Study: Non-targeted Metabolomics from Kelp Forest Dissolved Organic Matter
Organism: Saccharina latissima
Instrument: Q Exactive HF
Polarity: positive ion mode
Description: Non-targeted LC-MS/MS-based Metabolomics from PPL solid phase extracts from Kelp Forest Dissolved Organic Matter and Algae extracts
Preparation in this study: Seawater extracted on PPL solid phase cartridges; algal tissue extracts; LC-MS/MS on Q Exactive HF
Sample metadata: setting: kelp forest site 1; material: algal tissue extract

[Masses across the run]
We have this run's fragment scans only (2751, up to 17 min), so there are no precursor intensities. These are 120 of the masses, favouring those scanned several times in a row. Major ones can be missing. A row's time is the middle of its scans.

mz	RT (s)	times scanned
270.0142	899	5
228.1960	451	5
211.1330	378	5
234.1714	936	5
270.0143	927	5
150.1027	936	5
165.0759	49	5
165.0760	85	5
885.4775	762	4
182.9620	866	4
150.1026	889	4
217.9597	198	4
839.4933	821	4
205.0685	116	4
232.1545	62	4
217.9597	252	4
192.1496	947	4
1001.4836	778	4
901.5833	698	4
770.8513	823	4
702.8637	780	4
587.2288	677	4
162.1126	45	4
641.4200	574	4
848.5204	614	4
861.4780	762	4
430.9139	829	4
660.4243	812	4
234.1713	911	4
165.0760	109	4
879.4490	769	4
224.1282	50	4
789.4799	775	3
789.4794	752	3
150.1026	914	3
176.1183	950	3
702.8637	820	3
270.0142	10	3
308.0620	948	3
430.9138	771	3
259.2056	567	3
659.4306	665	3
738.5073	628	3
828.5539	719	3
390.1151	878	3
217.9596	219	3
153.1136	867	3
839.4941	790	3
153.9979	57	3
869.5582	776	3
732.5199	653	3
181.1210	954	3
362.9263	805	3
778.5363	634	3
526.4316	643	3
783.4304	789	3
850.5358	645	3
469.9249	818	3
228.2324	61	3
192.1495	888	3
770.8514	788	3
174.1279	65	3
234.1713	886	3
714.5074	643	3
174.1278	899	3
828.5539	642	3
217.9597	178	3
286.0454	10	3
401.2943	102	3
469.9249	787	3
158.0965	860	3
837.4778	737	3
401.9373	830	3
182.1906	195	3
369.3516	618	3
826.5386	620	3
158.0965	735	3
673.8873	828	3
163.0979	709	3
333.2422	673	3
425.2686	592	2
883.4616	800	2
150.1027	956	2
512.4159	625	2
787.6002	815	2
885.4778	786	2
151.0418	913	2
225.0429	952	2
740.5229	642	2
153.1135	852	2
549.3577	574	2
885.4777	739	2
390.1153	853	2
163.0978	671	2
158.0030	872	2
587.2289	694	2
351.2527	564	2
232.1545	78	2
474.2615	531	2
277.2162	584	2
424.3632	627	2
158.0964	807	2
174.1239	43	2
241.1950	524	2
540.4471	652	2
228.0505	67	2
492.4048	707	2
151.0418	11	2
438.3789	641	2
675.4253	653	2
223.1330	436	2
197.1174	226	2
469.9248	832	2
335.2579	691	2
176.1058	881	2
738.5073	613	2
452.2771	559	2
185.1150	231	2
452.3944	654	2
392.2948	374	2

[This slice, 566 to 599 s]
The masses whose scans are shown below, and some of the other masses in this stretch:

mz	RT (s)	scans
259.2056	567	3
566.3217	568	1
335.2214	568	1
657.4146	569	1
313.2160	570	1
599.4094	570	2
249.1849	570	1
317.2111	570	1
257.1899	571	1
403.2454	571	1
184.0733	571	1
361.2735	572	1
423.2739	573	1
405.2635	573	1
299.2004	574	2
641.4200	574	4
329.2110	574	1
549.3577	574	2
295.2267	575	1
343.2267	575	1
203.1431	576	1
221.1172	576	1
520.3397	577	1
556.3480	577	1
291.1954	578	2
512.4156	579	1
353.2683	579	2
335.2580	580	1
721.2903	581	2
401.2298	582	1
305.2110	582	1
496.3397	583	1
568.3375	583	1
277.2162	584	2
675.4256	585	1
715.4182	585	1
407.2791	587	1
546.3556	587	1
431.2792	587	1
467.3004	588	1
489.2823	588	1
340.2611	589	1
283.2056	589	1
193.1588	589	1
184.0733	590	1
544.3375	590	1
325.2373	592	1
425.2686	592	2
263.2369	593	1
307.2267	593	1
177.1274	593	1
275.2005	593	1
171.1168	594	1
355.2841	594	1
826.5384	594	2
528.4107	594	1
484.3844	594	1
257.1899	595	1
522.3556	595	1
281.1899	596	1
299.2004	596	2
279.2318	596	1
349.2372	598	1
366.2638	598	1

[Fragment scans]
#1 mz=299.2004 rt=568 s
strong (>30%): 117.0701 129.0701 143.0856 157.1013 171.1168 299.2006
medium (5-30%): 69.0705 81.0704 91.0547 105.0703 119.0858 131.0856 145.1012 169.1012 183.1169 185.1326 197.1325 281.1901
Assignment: Composition C20H27O2+; not identified further. (p = 1.00).
Annotated peaks:
69.0705 = C5H9+
81.0704 = C6H9+
91.0547 = C7H7+
105.0703 = C8H9+
117.0701 = C9H9+
119.0858 = C9H11+
129.0701 = C10H9+
131.0856 = C10H11+
143.0856 = C11H11+
145.1012 = C11H13+
157.1013 = C12H13+
169.1012 = C13H13+
171.1168 = C13H15+
183.1169 = C14H15+
185.1326 = C14H17+
197.1325 = C15H17+
281.1901 = C20H25O+ (loss of H2O)
299.2006 = precursor

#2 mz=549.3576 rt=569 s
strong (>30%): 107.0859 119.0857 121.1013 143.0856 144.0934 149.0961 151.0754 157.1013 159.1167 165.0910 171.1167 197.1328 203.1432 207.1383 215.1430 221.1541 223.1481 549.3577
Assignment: Best ion formula, uncertain: C35H49O5+. (p = 0.53).
Annotated peaks:
107.0859 = C8H11+
119.0857 = C9H11+
121.1013 = C9H13+
143.0856 = C11H11+
144.0934 = C11H12+•
149.0961 = C10H13O+
151.0754 = C9H11O2+
157.1013 = C12H13+
159.1167 = C12H15+
165.0910 = C10H13O2+
171.1167 = C13H15+
197.1328 = C15H17+
203.1432 = C14H19O+
207.1383 = C13H19O2+
215.1430 = C15H19O+
221.1541 = C14H21O2+
223.1481 = C17H19+
549.3577 = precursor

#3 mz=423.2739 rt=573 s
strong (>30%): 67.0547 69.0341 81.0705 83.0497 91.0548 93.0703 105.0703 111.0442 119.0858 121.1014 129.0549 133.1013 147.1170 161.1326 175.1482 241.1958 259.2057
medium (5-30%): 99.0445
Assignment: Composition C24H39O6+; not identified further. (p = 0.99).
Annotated peaks:
67.0547 = C5H7+
69.0341 = C4H5O+
81.0705 = C6H9+
83.0497 = C5H7O+
91.0548 = C7H7+
93.0703 = C7H9+
99.0445 = C5H7O2+
105.0703 = C8H9+
111.0442 = C6H7O2+
119.0858 = C9H11+
121.1014 = C9H13+
129.0549 = C6H9O3+
133.1013 = C10H13+
147.1170 = C11H15+
161.1326 = C12H17+
175.1482 = C13H19+
241.1958 = C18H25+
259.2057 = C18H27O+

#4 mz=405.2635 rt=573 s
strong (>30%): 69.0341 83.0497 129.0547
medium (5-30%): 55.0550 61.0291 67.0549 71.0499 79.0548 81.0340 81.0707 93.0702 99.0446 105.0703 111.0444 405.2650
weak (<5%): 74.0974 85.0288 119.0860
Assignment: Best ion formula, uncertain: C24H37O5+. (p = 0.77).
Annotated peaks:
55.0550 = C4H7+
61.0291 = C2H5O2+
67.0549 = C5H7+
69.0341 = C4H5O+
71.0499 = C4H7O+
79.0548 = C6H7+
81.0340 = C5H5O+
81.0707 = C6H9+
83.0497 = C5H7O+
85.0288 = C4H5O2+
93.0702 = C7H9+
99.0446 = C5H7O2+
105.0703 = C8H9+
111.0444 = C6H7O2+
119.0860 = C9H11+
129.0547 = C6H9O3+
405.2650 = precursor

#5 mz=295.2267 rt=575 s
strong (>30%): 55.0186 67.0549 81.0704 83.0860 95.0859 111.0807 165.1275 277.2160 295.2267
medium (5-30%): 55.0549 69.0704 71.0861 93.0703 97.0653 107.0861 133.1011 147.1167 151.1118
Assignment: Composition C18H31O3+; not identified further. (p = 1.00).
Annotated peaks:
55.0186 = C3H3O+
55.0549 = C4H7+
67.0549 = C5H7+
69.0704 = C5H9+
71.0861 = C5H11+
81.0704 = C6H9+
83.0860 = C6H11+
93.0703 = C7H9+
95.0859 = C7H11+
97.0653 = C6H9O+
107.0861 = C8H11+
111.0807 = C7H11O+
133.1011 = C10H13+
147.1167 = C11H15+
151.1118 = C10H15O+
165.1275 = C11H17O+
295.2267 = precursor

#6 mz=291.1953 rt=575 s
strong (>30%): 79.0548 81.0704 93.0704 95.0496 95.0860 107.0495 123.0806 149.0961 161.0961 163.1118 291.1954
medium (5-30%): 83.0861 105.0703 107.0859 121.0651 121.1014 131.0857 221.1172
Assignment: Level 3: related to FA 18:4;O, with -H2 (-2.0157 Da). That gives C18H26O3 ([M+H]+). Suggests two fewer hydrogens (one more ring or double bond). The formula is firmer than the structure.
Annotated peaks:
79.0548 = C6H7+
81.0704 = C6H9+
83.0861 = C6H11+
93.0704 = C7H9+
95.0496 = C6H7O+
95.0860 = C7H11+
105.0703 = C8H9+
107.0495 = C7H7O+
107.0859 = C8H11+
121.0651 = C8H9O+
121.1014 = C9H13+
123.0806 = C8H11O+
131.0857 = C10H11+
149.0961 = C10H13O+
161.0961 = C11H13O+
163.1118 = C11H15O+
291.1954 = precursor

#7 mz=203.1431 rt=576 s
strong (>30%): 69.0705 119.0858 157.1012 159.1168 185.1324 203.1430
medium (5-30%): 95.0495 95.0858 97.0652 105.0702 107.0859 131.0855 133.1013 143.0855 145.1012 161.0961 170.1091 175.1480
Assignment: Composition C14H19O+; not identified further. (p = 1.00).
Annotated peaks:
69.0705 = C5H9+
95.0495 = C6H7O+
95.0858 = C7H11+
97.0652 = C6H9O+
105.0702 = C8H9+ (loss of C6H10O)
107.0859 = C8H11+ (loss of C6H8O)
119.0858 = C9H11+ (loss of C5H8O)
131.0855 = C10H11+ (loss of C4H8O)
133.1013 = C10H13+ (loss of C4H6O)
143.0855 = C11H11+ (loss of C3H8O)
145.1012 = C11H13+ (loss of C3H6O)
157.1012 = C12H13+ (loss of C2H6O)
159.1168 = C12H15+ (loss of C2H4O)
161.0961 = C11H13O+ (loss of C3H6)
170.1091 = C13H14+•
175.1480 = C13H19+ (loss of CO)
185.1324 = C14H17+ (loss of H2O)
203.1430 = precursor

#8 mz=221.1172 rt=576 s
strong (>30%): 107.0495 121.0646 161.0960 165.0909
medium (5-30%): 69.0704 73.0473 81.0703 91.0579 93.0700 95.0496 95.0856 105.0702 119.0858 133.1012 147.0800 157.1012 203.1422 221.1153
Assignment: Ion C13H17O3+, likely [M+H]+ of C13H16O3; structure open. (p = 0.82).
Annotated peaks:
69.0704 = C5H9+
81.0703 = C6H9+
93.0700 = C7H9+
95.0496 = C6H7O+
95.0856 = C7H11+
105.0702 = C8H9+
107.0495 = C7H7O+
119.0858 = C9H11+
121.0646 = C8H9O+
133.1012 = C10H13+ (loss of C3H4O3)
147.0800 = C10H11O+ (loss of C3H6O2)
157.1012 = C12H13+ (loss of CH2O2 + H2O)
161.0960 = C11H13O+ (loss of C2H4O2)
165.0909 = C10H13O2+ (loss of C3H4O)
221.1153 = precursor

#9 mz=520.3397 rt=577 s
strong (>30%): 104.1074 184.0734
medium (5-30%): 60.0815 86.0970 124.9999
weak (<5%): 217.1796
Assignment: LPC 18:2, C26H50NO7P, [M+H]+; lysophosphatidylcholine by its class-specific fragments.
Annotated peaks:
60.0815 = C3H10N+
86.0970 = C5H12N+
104.1074 = C5H14NO+
124.9999 = C2H6O4P+
184.0734 = C5H15NO4P+

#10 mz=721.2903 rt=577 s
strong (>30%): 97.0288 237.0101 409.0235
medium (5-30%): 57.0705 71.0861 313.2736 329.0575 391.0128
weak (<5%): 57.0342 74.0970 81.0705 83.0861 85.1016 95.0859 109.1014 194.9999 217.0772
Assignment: Low-mass fragments fit 97.0288 C5H5O2+, 71.0861 C5H11+, 57.0705 C4H9+.

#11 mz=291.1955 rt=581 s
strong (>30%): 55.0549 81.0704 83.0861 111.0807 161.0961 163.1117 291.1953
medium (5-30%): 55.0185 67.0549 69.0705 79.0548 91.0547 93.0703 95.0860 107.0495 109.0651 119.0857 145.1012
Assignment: Composition C18H27O3+; not identified further. (p = 1.00).
Annotated peaks:
55.0185 = C3H3O+
55.0549 = C4H7+
67.0549 = C5H7+
69.0705 = C5H9+
79.0548 = C6H7+
81.0704 = C6H9+
83.0861 = C6H11+
91.0547 = C7H7+
93.0703 = C7H9+
95.0860 = C7H11+
107.0495 = C7H7O+
109.0651 = C7H9O+
111.0807 = C7H11O+
119.0857 = C9H11+
145.1012 = C11H13+
161.0961 = C11H13O+
163.1117 = C11H15O+
291.1953 = precursor

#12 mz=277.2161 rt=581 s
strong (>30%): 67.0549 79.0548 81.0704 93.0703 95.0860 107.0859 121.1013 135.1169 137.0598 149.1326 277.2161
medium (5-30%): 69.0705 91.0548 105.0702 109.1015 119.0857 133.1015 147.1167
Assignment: Composition C18H29O2+; not identified further. (p = 1.00).
Annotated peaks:
67.0549 = C5H7+
69.0705 = C5H9+
79.0548 = C6H7+
81.0704 = C6H9+
91.0548 = C7H7+
93.0703 = C7H9+
95.0860 = C7H11+
105.0702 = C8H9+
107.0859 = C8H11+
109.1015 = C8H13+
119.0857 = C9H11+
121.1013 = C9H13+
133.1015 = C10H13+
135.1169 = C10H15+
137.0598 = C8H9O2+
147.1167 = C11H15+
149.1326 = C11H17+
277.2161 = precursor

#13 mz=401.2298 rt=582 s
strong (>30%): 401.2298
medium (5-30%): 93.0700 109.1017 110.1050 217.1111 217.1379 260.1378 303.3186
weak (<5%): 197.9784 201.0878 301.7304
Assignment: Best ion formula, uncertain: C22H34NaO5+.

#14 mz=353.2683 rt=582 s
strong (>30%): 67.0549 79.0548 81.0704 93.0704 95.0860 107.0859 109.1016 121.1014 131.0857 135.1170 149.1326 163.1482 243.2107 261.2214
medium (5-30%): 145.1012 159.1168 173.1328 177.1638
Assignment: [M+H]+ of MG 18:3, C21H36O4. (p = 0.93).
Annotated peaks:
67.0549 = C5H7+
79.0548 = C6H7+
81.0704 = C6H9+
93.0704 = C7H9+
95.0860 = C7H11+
107.0859 = C8H11+
109.1016 = C8H13+
121.1014 = C9H13+
131.0857 = C10H11+
135.1170 = C10H15+
145.1012 = C11H13+
149.1326 = C11H17+
159.1168 = C12H15+
163.1482 = C12H19+
173.1328 = C13H17+
177.1638 = C13H21+
243.2107 = C18H27+
261.2214 = C18H29O+ (loss of C3H8O3)

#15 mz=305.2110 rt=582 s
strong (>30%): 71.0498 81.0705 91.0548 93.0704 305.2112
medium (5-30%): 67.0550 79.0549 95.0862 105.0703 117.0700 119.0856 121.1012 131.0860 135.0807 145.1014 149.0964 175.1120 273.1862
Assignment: Composition C19H29O3+; not identified further. (p = 1.00).
Ranked candidates for C19H28O3 [M+H]+:
methyl 12-hexa-1,3-dienoxydodeca-6,9,11-trienoate, CCC=CC=COC=CC=CCC=CCCCCC(=O)OC (0.09)
other (0.91)
Annotated peaks:
67.0550 = C5H7+
71.0498 = C4H7O+
79.0549 = C6H7+
81.0705 = C6H9+
91.0548 = C7H7+
93.0704 = C7H9+
95.0862 = C7H11+
105.0703 = C8H9+
117.0700 = C9H9+
119.0856 = C9H11+
121.1012 = C9H13+
131.0860 = C10H11+
135.0807 = C9H11O+
145.1014 = C11H13+
149.0964 = C10H13O+
175.1120 = C12H15O+
273.1862 = C18H25O2+ (loss of CH4O)
305.2112 = precursor

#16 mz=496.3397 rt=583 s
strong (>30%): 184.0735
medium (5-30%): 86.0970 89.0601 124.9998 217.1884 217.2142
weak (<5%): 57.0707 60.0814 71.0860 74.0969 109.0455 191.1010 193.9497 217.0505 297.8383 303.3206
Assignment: Composition C24H51NO7P+; not identified further. (p = 1.00). Class: Glycerophospholipids.
Annotated peaks:
57.0707 = C4H9+
74.0969 = C4H12N+
86.0970 = C5H12N+
124.9998 = C2H6O4P+
184.0735 = C5H15NO4P+

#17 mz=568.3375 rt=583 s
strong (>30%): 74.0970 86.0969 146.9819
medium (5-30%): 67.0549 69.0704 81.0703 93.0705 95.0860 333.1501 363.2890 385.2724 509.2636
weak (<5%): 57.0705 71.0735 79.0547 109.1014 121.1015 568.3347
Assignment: Likely the lipid LPC 20:3 (C28H52NO7P, [M+Na]+). (p = 0.85).
Annotated peaks:
67.0549 = C5H7+
69.0704 = C5H9+
74.0970 = C4H12N+
81.0703 = C6H9+
86.0969 = C5H12N+
93.0705 = C7H9+
95.0860 = C7H11+
109.1014 = C8H13+
121.1015 = C9H13+
146.9819 = C2H5NaO4P+
363.2890 = C21H40NaO3+
568.3347 = precursor

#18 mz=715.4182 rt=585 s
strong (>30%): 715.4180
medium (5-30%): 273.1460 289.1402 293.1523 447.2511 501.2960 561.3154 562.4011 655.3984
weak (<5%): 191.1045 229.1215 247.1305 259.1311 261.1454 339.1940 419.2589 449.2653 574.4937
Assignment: Ion C42H60NaO8+, likely [M+Na]+ of C42H60O8; structure open. (p = 0.96).
Ranked candidates for C42H60O8 [M+Na]+:
CC(=O)OC1CC(C)(C)C(=C=CC(C)(O)C(O)C=CC(C)=CC=CC=C(C)C=CC=C(C)C(=O)CC23OC2(C)CC(O)CC3(C)C)C(C)(O)C1 (in silico) (0.09)
CC(=O)OC1CC(C)(C)C(=C=CC(C)=CC=CC(C)=CC=CC=C(C)C(O)C(O)C=C(C)C(=O)CC23OC2(C)CC(O)CC3(C)C)C(C)(O)C1 (in silico) (0.04)
other (0.87)
Annotated peaks:
191.1045 = C10H16NaO2+
229.1215 = C13H18NaO2+
247.1305 = C13H20NaO3+
259.1311 = C14H20NaO3+
293.1523 = C18H22NaO2+
339.1940 = C20H28NaO3+
419.2589 = C28H35O3+
447.2511 = C27H36NaO4+
562.4011 = C35H55NaO4+•
655.3984 = C40H56NaO6+ (loss of C2H4O2)
715.4180 = precursor

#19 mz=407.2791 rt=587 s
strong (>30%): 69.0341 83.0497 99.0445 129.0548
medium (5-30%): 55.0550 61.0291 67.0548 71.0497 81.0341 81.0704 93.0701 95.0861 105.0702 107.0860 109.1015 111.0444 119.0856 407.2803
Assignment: Composition C24H39O5+; not identified further. (p = 0.99).
Annotated peaks:
55.0550 = C4H7+
61.0291 = C2H5O2+
67.0548 = C5H7+
69.0341 = C4H5O+
71.0497 = C4H7O+
81.0341 = C5H5O+
81.0704 = C6H9+
83.0497 = C5H7O+
93.0701 = C7H9+
95.0861 = C7H11+
99.0445 = C5H7O2+
105.0702 = C8H9+
107.0860 = C8H11+
109.1015 = C8H13+
111.0444 = C6H7O2+
119.0856 = C9H11+
129.0548 = C6H9O3+
407.2803 = precursor

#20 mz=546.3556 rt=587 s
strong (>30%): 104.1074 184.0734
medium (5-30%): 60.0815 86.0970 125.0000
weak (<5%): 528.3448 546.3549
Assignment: Comes out with scan 17, and the two masses fit one molecule, C28H52NO7P, as [M+Na]+ there and [M+H]+ here. [M+H]+ of LPC 20:3, C28H52NO7P (rule-based lipid annotation).
Annotated peaks:
60.0815 = C3H10N+
86.0970 = C5H12N+
104.1074 = C5H14NO+
125.0000 = C2H6O4P+
184.0734 = C5H15NO4P+
546.3549 = precursor

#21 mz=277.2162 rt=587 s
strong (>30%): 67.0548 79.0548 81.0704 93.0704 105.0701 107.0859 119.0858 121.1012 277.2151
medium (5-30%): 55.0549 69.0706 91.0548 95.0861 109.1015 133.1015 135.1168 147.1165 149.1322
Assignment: Composition C18H29O2+; not identified further. (p = 1.00).
Annotated peaks:
55.0549 = C4H7+
67.0548 = C5H7+
69.0706 = C5H9+
79.0548 = C6H7+
81.0704 = C6H9+
91.0548 = C7H7+
93.0704 = C7H9+
95.0861 = C7H11+
105.0701 = C8H9+
107.0859 = C8H11+
109.1015 = C8H13+
119.0858 = C9H11+
121.1012 = C9H13+
133.1015 = C10H13+
135.1168 = C10H15+
147.1165 = C11H15+
149.1322 = C11H17+
277.2151 = precursor

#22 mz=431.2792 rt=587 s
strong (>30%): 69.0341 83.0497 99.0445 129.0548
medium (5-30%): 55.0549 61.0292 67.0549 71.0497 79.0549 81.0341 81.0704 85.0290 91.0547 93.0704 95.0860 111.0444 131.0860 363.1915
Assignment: Best ion formula, uncertain: C26H39O5+. (p = 0.55).
Annotated peaks:
55.0549 = C4H7+
61.0292 = C2H5O2+
67.0549 = C5H7+
69.0341 = C4H5O+
71.0497 = C4H7O+
79.0549 = C6H7+
81.0341 = C5H5O+
81.0704 = C6H9+
83.0497 = C5H7O+
85.0290 = C4H5O2+
91.0547 = C7H7+
93.0704 = C7H9+
95.0860 = C7H11+
99.0445 = C5H7O2+
111.0444 = C6H7O2+
129.0548 = C6H9O3+
131.0860 = C10H11+

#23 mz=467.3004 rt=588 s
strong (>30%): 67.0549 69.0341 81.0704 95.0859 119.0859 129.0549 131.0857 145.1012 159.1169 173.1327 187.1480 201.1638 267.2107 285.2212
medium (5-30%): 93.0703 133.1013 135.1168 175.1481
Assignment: Best ion formula, uncertain: C26H43O7+. (p = 0.77).
Annotated peaks:
67.0549 = C5H7+
69.0341 = C4H5O+
81.0704 = C6H9+
93.0703 = C7H9+
95.0859 = C7H11+
119.0859 = C9H11+
129.0549 = C6H9O3+
131.0857 = C10H11+
133.1013 = C10H13+
135.1168 = C10H15+
145.1012 = C11H13+
159.1169 = C12H15+
173.1327 = C13H17+
175.1481 = C13H19+
187.1480 = C14H19+
201.1638 = C15H21+
285.2212 = C20H29O+

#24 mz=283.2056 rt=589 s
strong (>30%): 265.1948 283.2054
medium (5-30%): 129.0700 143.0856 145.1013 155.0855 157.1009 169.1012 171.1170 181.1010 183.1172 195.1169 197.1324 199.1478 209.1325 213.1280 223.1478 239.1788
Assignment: Composition C20H27O+; not identified further. (p = 0.98).
Annotated peaks:
129.0700 = C10H9+
143.0856 = C11H11+
145.1013 = C11H13+
155.0855 = C12H11+
157.1009 = C12H13+
169.1012 = C13H13+
171.1170 = C13H15+
181.1010 = C14H13+
183.1172 = C14H15+
195.1169 = C15H15+ (loss of C5H12O)
197.1324 = C15H17+ (loss of C5H10O)
199.1478 = C15H19+ (loss of C5H8O)
209.1325 = C16H17+ (loss of C4H10O)
213.1280 = C15H17O+ (loss of C5H10)
283.2054 = precursor

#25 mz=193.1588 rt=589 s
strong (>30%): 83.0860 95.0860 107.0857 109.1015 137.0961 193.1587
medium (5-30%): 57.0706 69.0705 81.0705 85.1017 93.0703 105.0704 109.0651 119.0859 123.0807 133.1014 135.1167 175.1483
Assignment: Ion C13H21O+, likely [M+H]+ of C13H20O; structure open. (p = 0.80).
Ranked candidates for C13H20O [M+H]+:
beta-ionone, CC(=O)C=CC1=C(C)CCCC1(C)C (0.29)
2-methyl-3-(2,6,6-trimethylcyclohex-2-en-1-yl)prop-2-enal, CC(C=O)=CC1C(C)=CCCC1(C)C (0.04)
3a,6-dimethyl-6a-propan-2-yl-3,4-dihydro-1H-pentalen-2-one, CC1=CCC2(C)CC(=O)CC12C(C)C (0.04)
CC(C)=C1CCC2(C)CC(=O)CC12C (0.03)
other (0.60)
Annotated peaks:
57.0706 = C4H9+
69.0705 = C5H9+
81.0705 = C6H9+
83.0860 = C6H11+
85.1017 = C6H13+
93.0703 = C7H9+
95.0860 = C7H11+ (loss of C6H10O)
105.0704 = C8H9+ (loss of C5H12O)
107.0857 = C8H11+ (loss of C5H10O)
109.0651 = C7H9O+ (loss of C6H12)
109.1015 = C8H13+ (loss of C5H8O)
119.0859 = C9H11+ (loss of C4H10O)
123.0807 = C8H11O+ (loss of C5H10)
133.1014 = C10H13+ (loss of C3H8O)
135.1167 = C10H15+ (loss of C3H6O)
137.0961 = C9H13O+ (loss of C4H8)
175.1483 = C13H19+ (loss of H2O)
193.1587 = precursor

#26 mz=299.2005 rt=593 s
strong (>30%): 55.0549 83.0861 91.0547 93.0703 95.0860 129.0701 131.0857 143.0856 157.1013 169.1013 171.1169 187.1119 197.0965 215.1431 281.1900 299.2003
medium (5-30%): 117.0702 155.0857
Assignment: Composition C20H27O2+; not identified further. (p = 1.00).
Annotated peaks:
55.0549 = C4H7+
83.0861 = C6H11+
91.0547 = C7H7+
93.0703 = C7H9+
95.0860 = C7H11+
117.0702 = C9H9+
129.0701 = C10H9+
131.0857 = C10H11+
143.0856 = C11H11+
155.0857 = C12H11+
157.1013 = C12H13+
169.1013 = C13H13+
171.1169 = C13H15+
187.1119 = C13H15O+
197.0965 = C14H13O+
215.1431 = C15H19O+ (loss of C5H8O)
281.1900 = C20H25O+ (loss of H2O)
299.2003 = precursor

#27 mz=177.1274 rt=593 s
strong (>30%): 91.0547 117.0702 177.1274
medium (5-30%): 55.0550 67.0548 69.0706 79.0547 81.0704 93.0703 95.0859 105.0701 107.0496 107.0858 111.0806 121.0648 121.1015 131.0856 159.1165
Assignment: Composition C12H17O+; not identified further. (p = 1.00).
Annotated peaks:
55.0550 = C4H7+
67.0548 = C5H7+
69.0706 = C5H9+
79.0547 = C6H7+ (loss of C6H10O)
81.0704 = C6H9+ (loss of C6H8O)
91.0547 = C7H7+ (loss of C5H10O)
93.0703 = C7H9+ (loss of C5H8O)
95.0859 = C7H11+ (loss of C5H6O)
105.0701 = C8H9+ (loss of C4H8O)
107.0496 = C7H7O+ (loss of C5H10)
107.0858 = C8H11+ (loss of C4H6O)
111.0806 = C7H11O+ (loss of C5H6)
117.0702 = C9H9+ (loss of C3H8O)
121.0648 = C8H9O+ (loss of C4H8)
121.1015 = C9H13+ (loss of C3H4O)
131.0856 = C10H11+ (loss of C2H6O)
159.1165 = C12H15+ (loss of H2O)
177.1274 = precursor

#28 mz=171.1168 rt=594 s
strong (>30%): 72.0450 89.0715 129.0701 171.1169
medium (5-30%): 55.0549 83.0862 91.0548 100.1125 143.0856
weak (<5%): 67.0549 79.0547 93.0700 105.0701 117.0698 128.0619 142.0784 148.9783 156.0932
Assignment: Best ion formula, uncertain: C13H15+. The call may need more than this one scan.

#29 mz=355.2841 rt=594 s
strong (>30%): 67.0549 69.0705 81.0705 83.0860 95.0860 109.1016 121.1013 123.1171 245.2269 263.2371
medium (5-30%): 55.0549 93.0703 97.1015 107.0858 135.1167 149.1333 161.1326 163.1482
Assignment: Ion C21H39O4+, likely [M+H]+ of C21H38O4; structure open. (p = 0.97).
Annotated peaks:
55.0549 = C4H7+
67.0549 = C5H7+
69.0705 = C5H9+
81.0705 = C6H9+
83.0860 = C6H11+
93.0703 = C7H9+
95.0860 = C7H11+
97.1015 = C7H13+
107.0858 = C8H11+
109.1016 = C8H13+
121.1013 = C9H13+
123.1171 = C9H15+
135.1167 = C10H15+
149.1333 = C11H17+
161.1326 = C12H17+
163.1482 = C12H19+
245.2269 = C18H29+
263.2371 = C18H31O+ (loss of C3H8O3)

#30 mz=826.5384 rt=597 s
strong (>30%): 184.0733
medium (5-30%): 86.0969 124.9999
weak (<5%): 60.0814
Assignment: Lipid: PC 40:10 (C48H76NO8P, [M+H]+).
Annotated peaks:
60.0814 = C3H10N+
86.0969 = C5H12N+
124.9999 = C2H6O4P+
184.0733 = C5H15NO4P+

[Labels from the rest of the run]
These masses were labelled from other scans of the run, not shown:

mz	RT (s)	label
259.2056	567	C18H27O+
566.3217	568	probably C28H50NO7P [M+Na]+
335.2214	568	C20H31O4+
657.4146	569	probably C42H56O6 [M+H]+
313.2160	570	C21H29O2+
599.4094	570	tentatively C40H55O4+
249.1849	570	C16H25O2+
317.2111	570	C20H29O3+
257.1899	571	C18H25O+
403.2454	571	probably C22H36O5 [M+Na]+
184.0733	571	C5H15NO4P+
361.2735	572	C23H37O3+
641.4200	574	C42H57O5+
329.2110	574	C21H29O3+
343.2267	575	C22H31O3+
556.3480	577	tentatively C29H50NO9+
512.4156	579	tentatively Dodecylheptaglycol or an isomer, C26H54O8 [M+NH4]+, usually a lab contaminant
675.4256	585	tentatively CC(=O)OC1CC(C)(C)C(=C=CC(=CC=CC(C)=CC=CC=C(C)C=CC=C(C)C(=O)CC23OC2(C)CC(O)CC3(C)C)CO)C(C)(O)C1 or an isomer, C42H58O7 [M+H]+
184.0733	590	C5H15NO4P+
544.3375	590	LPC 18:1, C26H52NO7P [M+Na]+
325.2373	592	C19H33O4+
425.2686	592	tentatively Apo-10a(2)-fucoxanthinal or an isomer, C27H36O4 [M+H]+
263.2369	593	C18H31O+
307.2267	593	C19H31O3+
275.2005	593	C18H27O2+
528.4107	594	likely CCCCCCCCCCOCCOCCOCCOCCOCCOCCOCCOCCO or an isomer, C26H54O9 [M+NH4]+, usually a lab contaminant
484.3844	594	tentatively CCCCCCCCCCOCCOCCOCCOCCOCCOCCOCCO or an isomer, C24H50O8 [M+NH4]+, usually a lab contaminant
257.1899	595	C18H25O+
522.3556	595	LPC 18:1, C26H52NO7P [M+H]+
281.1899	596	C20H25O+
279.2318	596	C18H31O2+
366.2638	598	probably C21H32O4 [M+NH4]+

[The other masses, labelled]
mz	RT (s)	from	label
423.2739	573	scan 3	C24H39O6+
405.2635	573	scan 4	tentatively C24H37O5+
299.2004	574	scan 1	C20H27O2+
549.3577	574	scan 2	tentatively C35H49O5+
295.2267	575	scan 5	C18H31O3+
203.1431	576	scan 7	C14H19O+
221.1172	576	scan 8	probably C13H16O3 [M+H]+
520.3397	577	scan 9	LPC 18:2, C26H50NO7P [M+H]+
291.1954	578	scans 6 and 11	probably C18H26O3 [M+H]+
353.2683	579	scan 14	MG 18:3, C21H36O4 [M+H]+
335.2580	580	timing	probably [M+H-H2O]+ of the molecule that gives 353.2683 (MG 18:3)
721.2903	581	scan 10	unknown
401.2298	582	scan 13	tentatively C22H34NaO5+
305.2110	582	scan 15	C19H29O3+
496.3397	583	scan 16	C24H51NO7P+
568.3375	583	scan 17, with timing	probably [M+Na]+ of the molecule that gives 546.3556 (LPC 20:3)
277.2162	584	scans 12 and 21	C18H29O2+
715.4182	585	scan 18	probably C42H60O8 [M+Na]+
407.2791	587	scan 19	C24H39O5+
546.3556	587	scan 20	LPC 20:3, C28H52NO7P [M+H]+
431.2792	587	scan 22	tentatively C26H39O5+
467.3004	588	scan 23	tentatively C26H43O7+
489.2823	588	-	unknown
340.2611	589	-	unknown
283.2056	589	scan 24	C20H27O+
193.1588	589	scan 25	probably C13H20O [M+H]+
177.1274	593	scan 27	C12H17O+
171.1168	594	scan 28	tentatively C13H15+
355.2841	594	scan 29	probably C21H38O4 [M+H]+
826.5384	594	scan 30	PC 40:10, C48H76NO8P [M+H]+
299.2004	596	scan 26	C20H27O2+
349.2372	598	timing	probably [M+H]+ of the molecule that gives 366.2638 (C21H32O4)

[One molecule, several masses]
- At 579 s, 2 masses probably come from one molecule, MG 18:3 (C21H36O4): 353.2683 [M+H]+ and 335.2580 [M+H-H2O]+.
- At 587 s, 2 masses probably come from one molecule, LPC 20:3 (C28H52NO7P): 546.3556 [M+H]+ and 568.3375 [M+Na]+.
- At 598 s, 2 masses probably come from one molecule, C21H32O4: 366.2638 [M+NH4]+ and 349.2372 [M+H]+.